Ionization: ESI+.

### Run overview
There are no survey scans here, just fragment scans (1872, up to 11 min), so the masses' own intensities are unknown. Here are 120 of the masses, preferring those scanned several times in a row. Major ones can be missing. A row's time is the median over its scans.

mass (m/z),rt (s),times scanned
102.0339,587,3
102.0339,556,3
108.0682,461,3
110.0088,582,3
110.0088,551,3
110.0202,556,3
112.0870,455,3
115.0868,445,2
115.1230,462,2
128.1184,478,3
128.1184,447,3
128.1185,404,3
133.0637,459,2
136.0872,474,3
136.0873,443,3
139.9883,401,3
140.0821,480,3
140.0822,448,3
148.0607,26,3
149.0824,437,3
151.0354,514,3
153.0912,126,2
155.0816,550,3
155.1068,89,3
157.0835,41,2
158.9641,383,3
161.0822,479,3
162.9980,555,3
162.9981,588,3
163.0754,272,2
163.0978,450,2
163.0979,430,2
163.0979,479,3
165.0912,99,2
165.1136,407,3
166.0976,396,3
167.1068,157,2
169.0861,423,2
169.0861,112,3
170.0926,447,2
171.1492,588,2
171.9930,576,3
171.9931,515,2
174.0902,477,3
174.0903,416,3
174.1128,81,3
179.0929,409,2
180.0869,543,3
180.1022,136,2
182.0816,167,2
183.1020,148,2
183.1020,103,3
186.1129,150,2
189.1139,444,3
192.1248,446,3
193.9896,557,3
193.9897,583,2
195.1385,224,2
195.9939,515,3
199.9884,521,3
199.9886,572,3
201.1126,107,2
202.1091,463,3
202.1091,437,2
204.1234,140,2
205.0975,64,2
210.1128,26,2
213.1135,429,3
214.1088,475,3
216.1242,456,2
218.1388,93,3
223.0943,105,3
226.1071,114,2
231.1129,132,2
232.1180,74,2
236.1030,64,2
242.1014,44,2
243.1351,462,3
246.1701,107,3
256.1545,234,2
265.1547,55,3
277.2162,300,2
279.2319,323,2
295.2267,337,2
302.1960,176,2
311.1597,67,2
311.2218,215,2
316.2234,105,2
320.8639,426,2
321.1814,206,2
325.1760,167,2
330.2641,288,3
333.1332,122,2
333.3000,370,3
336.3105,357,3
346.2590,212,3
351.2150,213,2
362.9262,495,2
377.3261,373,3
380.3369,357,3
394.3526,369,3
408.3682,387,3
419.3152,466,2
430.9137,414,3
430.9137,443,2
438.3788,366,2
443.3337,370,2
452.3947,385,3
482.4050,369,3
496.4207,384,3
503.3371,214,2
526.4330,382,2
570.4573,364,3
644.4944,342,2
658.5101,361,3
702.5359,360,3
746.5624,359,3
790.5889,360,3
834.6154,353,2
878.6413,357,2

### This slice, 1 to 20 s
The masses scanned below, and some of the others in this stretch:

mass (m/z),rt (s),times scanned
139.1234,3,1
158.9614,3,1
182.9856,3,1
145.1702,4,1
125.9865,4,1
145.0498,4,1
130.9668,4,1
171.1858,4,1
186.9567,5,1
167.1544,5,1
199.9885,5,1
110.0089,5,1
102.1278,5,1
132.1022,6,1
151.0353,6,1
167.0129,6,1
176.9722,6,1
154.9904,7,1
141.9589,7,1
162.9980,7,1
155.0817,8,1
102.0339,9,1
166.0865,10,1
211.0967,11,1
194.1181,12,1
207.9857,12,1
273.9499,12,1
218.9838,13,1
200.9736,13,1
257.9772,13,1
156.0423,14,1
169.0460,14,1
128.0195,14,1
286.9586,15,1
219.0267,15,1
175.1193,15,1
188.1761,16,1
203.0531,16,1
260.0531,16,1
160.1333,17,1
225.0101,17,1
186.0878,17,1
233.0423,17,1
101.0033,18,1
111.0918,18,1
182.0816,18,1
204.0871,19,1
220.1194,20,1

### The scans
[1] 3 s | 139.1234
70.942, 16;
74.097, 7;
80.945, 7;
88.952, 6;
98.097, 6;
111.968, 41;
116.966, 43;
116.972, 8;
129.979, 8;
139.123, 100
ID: Tentative composition C8H15N2+. The call may need more than this one scan.

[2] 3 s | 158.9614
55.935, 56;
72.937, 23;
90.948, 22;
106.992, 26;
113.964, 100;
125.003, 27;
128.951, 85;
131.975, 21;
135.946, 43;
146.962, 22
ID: Reads as salt cluster ion. (p = 0.80)

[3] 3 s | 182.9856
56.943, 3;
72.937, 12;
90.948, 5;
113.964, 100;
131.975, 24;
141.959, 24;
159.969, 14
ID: Reads as inorganic or metal-containing ion. (p = 0.80)

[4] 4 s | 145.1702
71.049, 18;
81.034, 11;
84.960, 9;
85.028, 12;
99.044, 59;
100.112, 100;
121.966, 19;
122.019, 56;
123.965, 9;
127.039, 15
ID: Likely formula C8H20N2 ([M+H]+, ion C8H21N2+). Much of the strong signal is not assigned to this ion.

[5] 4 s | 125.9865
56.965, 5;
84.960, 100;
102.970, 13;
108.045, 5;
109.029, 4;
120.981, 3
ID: Likely calcium adduct ion: CaC3H4NO2+. (p = 0.65)

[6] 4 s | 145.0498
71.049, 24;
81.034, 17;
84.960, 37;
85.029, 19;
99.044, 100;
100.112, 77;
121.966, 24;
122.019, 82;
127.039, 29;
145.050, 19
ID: The ion is C6H9O4+. Much of the strong signal is not assigned to this ion.

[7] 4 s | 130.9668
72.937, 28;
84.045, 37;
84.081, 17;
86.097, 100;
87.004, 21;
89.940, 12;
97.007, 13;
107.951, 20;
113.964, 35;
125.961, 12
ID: Likely iron adduct ion: FeC2H5NO2+. (p = 0.97)

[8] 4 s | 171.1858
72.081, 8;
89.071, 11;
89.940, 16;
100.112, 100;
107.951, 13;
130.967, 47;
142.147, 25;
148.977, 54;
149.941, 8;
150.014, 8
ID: Likely formula C10H22N2 ([M+H]+, ion C10H23N2+). Much of the strong signal is not assigned to this ion.

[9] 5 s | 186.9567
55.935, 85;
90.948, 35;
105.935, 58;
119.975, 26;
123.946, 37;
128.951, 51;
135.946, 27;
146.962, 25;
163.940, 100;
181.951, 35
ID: Reads as inorganic or metal-containing ion. (p = 0.80)

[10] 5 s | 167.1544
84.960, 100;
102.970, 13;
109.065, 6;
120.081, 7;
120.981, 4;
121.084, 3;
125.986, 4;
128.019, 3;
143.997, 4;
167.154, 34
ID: Tentative composition C10H19N2+. The call may need more than this one scan. Much of the strong signal is not assigned to this ion.

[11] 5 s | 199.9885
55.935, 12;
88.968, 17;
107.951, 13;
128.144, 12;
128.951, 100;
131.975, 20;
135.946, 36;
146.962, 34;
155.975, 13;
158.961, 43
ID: Reads as inorganic or metal-containing ion. (p = 0.80)

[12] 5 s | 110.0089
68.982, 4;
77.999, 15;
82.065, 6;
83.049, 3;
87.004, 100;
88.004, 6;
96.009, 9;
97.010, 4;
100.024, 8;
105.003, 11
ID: Likely magnesium adduct ion: MgC3H4NO2+. (p = 0.94)

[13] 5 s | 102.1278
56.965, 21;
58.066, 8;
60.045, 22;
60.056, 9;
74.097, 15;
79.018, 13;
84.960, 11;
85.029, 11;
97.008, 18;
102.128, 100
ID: Tentative composition C6H16N+.

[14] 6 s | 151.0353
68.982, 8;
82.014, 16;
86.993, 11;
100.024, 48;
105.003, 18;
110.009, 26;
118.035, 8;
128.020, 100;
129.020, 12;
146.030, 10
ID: Likely magnesium adduct ion: MgC5H7N2O2+. (p = 0.79)

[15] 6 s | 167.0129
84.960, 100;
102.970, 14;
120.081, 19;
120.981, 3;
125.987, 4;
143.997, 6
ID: Reads as inorganic or metal-containing ion. (p = 0.80)

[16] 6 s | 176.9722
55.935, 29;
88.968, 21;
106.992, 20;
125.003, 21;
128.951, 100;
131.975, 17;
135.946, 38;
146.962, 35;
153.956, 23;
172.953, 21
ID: Reads as inorganic or metal-containing ion. (p = 0.80)

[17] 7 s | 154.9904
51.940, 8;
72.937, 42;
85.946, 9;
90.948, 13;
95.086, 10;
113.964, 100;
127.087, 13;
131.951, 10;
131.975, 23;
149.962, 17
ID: Reads as inorganic or metal-containing ion. (p = 0.80)

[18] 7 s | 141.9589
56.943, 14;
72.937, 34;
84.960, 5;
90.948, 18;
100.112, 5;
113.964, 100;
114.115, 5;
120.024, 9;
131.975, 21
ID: Reads as inorganic or metal-containing ion. (p = 0.80)

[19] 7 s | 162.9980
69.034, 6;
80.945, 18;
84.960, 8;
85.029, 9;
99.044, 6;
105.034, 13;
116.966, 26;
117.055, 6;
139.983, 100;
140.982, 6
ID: Reads as inorganic or metal-containing ion. (p = 0.80)

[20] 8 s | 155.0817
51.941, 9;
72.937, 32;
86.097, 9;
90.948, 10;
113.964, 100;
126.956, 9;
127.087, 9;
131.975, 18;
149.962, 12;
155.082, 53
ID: Likely formula C7H10N2O2 ([M+H]+, ion C7H11N2O2+). Much of the strong signal is not assigned to this ion.

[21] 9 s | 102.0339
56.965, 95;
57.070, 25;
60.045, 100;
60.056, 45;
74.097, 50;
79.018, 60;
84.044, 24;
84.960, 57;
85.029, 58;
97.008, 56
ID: Unknown.

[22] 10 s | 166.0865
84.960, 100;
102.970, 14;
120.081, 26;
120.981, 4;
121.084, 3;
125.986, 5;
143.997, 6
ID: The ion is C9H12NO2+. Much of the strong signal is not assigned to this ion.

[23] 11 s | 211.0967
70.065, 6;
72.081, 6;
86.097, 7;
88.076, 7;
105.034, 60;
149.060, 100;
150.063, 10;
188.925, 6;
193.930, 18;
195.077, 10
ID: [M+H]+ of C11H14O4; a weak lead is 2-(2-Hydroxyethoxy)ethyl benzoate, O=C(OCCOCCO)c1ccccc1 or something close to it. (p = 0.52).
Assigned peaks:
- 149.060 C9H9O2+
- 105.034 C7H5O+
Candidates for C11H14O4 [M+H]+, with the chance of each:
- 2-(2-Hydroxyethoxy)ethyl benzoate, O=C(OCCOCCO)c1ccccc1 44%
- not listed 56%

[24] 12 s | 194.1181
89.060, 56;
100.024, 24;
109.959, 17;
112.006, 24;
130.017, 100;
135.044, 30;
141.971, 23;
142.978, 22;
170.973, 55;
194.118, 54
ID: Tentative composition C11H16NO2+. This scan alone may not settle the call. Much of the strong signal is not assigned to this ion.

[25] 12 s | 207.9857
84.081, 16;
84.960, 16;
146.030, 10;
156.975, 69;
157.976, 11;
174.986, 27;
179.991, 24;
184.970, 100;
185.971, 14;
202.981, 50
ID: Reads as inorganic or metal-containing ion. (p = 0.80)

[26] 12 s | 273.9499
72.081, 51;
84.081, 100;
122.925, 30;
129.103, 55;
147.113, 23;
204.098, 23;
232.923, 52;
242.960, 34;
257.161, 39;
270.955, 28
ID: Reads as inorganic or metal-containing ion. (p = 0.80)

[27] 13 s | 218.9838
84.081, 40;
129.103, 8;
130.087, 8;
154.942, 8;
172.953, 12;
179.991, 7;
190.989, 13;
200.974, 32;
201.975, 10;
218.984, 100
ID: Tentative composition C7H4N2NaO3S+. The call may need more than this one scan.

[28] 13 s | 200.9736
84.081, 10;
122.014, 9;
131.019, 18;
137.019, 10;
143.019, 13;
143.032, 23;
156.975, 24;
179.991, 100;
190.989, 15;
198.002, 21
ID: Likely calcium adduct ion: CaC8H3NO3+. This scan alone may not settle the call. (p = 0.91)

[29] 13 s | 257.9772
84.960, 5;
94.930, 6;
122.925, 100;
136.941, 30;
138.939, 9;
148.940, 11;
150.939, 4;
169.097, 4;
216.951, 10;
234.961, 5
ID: Reads as inorganic or metal-containing ion. (p = 0.80)

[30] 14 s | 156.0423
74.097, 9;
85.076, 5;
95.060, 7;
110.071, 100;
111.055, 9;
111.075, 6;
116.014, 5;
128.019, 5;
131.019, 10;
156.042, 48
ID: Tentative composition C5H11KNO2+. This ion alone may not settle the call. Much of the strong signal is not assigned to this ion.

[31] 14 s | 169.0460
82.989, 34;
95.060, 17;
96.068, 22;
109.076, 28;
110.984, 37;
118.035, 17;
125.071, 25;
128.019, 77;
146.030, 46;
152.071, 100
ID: Likely magnesium adduct ion: MgC5H9N2O3+. This scan alone may not settle the call. (p = 0.91)

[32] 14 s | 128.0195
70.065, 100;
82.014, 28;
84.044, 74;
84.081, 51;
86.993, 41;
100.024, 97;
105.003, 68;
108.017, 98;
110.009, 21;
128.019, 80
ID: Likely magnesium adduct ion: MgC3H6NO3+. (p = 0.72)

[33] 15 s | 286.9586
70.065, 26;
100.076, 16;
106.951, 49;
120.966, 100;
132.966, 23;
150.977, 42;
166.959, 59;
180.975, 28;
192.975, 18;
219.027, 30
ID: Fragments with one fitting formula: 70.065 C4H8N+. Possible markers: 70.065 (proline immonium).

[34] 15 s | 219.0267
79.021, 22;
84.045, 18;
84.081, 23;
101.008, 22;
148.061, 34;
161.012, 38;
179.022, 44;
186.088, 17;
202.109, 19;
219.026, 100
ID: Fragments with one fitting formula: 84.045 C4H6NO+. Possible markers: 84.045 (glutamate or glutamine fragment).

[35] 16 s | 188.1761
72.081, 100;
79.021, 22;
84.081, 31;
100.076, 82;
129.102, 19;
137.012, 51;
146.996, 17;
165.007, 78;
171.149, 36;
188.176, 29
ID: [M+H]+ of C9H21N3O; probably N1-Acetylspermidine, CC(=O)NCCCNCCCCN or a near isomer. (p = 0.78).
Assigned peaks:
- 188.176 C9H22N3O+ precursor
- 171.149 C9H19N2O+
- 129.102 C6H13N2O+
- 100.076 C5H10NO+
- 84.081 C5H10N+
- 72.081 C4H10N+
Candidates for C9H21N3O [M+H]+, with the chance of each:
- N1-Acetylspermidine, CC(=O)NCCCNCCCCN 49%
- not listed 51%

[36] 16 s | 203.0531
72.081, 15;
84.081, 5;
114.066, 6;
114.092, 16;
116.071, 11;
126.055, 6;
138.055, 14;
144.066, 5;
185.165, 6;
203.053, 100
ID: Fragments with one fitting formula: 138.055 C7H8NO2+, 126.055 C6H8NO2+.

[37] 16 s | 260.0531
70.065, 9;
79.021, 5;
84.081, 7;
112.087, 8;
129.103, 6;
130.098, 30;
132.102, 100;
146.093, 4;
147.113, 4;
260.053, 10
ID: Tentative composition C8H15KNO6+. This ion alone may not settle the call. (p = 0.56).
Assigned peaks:
- 260.053 C8H15KNO6+ precursor
- 132.102 C6H14NO2+
- 84.081 C5H10N+
- 70.065 C4H8N+

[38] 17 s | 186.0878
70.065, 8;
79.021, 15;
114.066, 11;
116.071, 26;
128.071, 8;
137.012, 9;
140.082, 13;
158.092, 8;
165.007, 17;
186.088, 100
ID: Tentative composition C7H12N3O3+. (p = 0.56).
Assigned peaks:
- 186.088 C7H12N3O3+ precursor
- 158.092 C6H12N3O2+
- 140.082 C6H10N3O+
- 128.071 C6H10NO2+
- 116.071 C5H10NO2+
- 114.066 C4H8N3O+
- 70.065 C4H8N+

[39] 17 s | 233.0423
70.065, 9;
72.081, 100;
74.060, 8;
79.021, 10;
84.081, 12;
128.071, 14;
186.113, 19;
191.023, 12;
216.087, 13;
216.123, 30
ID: Fragments with one fitting formula: 128.071 C6H10NO2+, 84.081 C5H10N+, 74.060 C3H8NO+, 72.081 C4H10N+, 70.065 C4H8N+.

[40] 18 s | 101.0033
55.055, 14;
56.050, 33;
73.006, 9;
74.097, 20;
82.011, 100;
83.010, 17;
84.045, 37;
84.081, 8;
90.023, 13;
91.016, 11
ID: Unknown.

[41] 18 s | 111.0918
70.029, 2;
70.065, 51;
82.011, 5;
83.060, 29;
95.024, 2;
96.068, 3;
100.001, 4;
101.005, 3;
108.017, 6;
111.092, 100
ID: Tentative composition C6H11N2+. This scan alone may not settle the call. (p = 0.86).
Assigned peaks:
- 111.092 C6H11N2+ precursor
- 83.060 C4H7N2+
- 70.065 C4H8N+

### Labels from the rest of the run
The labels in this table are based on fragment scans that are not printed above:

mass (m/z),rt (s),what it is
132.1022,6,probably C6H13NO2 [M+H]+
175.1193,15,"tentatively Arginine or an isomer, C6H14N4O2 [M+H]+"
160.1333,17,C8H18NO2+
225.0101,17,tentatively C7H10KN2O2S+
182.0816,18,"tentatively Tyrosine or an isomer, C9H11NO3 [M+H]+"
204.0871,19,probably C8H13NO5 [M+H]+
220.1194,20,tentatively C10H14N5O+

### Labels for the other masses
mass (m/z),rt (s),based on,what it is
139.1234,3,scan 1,tentatively C8H15N2+
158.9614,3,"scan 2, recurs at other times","probably a salt cluster ion (perhaps background, or a peak's tail)"
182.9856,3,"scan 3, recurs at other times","probably an inorganic or metal-containing ion (perhaps background, or a peak's tail)"
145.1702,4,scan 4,probably C8H20N2 [M+H]+ (the spectrum may be mixed)
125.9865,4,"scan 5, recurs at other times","probably a calcium adduct ion (perhaps background, or a peak's tail)"
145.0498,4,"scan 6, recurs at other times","probably C6H9O4+ (the spectrum may be mixed) (perhaps background, or a peak's tail)"
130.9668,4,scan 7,probably an iron adduct ion
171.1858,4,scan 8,probably C10H22N2 [M+H]+ (the spectrum may be mixed)
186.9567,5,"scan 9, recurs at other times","probably an inorganic or metal-containing ion (perhaps background, or a peak's tail)"
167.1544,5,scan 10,tentatively C10H19N2+ (the spectrum may be mixed)
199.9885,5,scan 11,probably an inorganic or metal-containing ion
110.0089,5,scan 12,probably a magnesium adduct ion
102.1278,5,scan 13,tentatively C6H16N+
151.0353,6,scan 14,probably a magnesium adduct ion
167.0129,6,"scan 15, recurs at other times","probably an inorganic or metal-containing ion (perhaps background, or a peak's tail)"
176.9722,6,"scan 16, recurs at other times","probably an inorganic or metal-containing ion (perhaps background, or a peak's tail)"
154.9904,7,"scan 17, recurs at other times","probably an inorganic or metal-containing ion (perhaps background, or a peak's tail)"
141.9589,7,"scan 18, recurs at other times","probably an inorganic or metal-containing ion (perhaps background, or a peak's tail)"
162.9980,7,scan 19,probably an inorganic or metal-containing ion
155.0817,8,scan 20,probably C7H10N2O2 [M+H]+ (the spectrum may be mixed)
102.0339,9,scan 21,unassigned
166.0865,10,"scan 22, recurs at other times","probably C9H12NO2+ (the spectrum may be mixed) (perhaps background, or a peak's tail)"
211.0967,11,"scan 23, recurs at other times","tentatively 2-(2-Hydroxyethoxy)ethyl benzoate or an isomer, C11H14O4 [M+H]+, usually a lab contaminant (perhaps background, or a peak's tail)"
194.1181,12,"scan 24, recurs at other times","tentatively C11H16NO2+ (the spectrum may be mixed) (perhaps background, or a peak's tail)"
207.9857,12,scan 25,probably an inorganic or metal-containing ion
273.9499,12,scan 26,probably an inorganic or metal-containing ion
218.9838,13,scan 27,tentatively C7H4N2NaO3S+
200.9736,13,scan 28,probably a calcium adduct ion
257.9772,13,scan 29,probably an inorganic or metal-containing ion
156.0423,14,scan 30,tentatively C5H11KNO2+ (the spectrum may be mixed)
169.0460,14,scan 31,probably a magnesium adduct ion
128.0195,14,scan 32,probably a magnesium adduct ion
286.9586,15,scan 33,unassigned
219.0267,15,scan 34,unassigned
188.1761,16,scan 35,"likely N1-Acetylspermidine or an isomer, C9H21N3O [M+H]+"
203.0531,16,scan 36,unassigned
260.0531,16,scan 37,tentatively C8H15KNO6+
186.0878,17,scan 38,tentatively C7H12N3O3+
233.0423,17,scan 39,unassigned
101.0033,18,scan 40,unassigned
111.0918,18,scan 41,tentatively C6H11N2+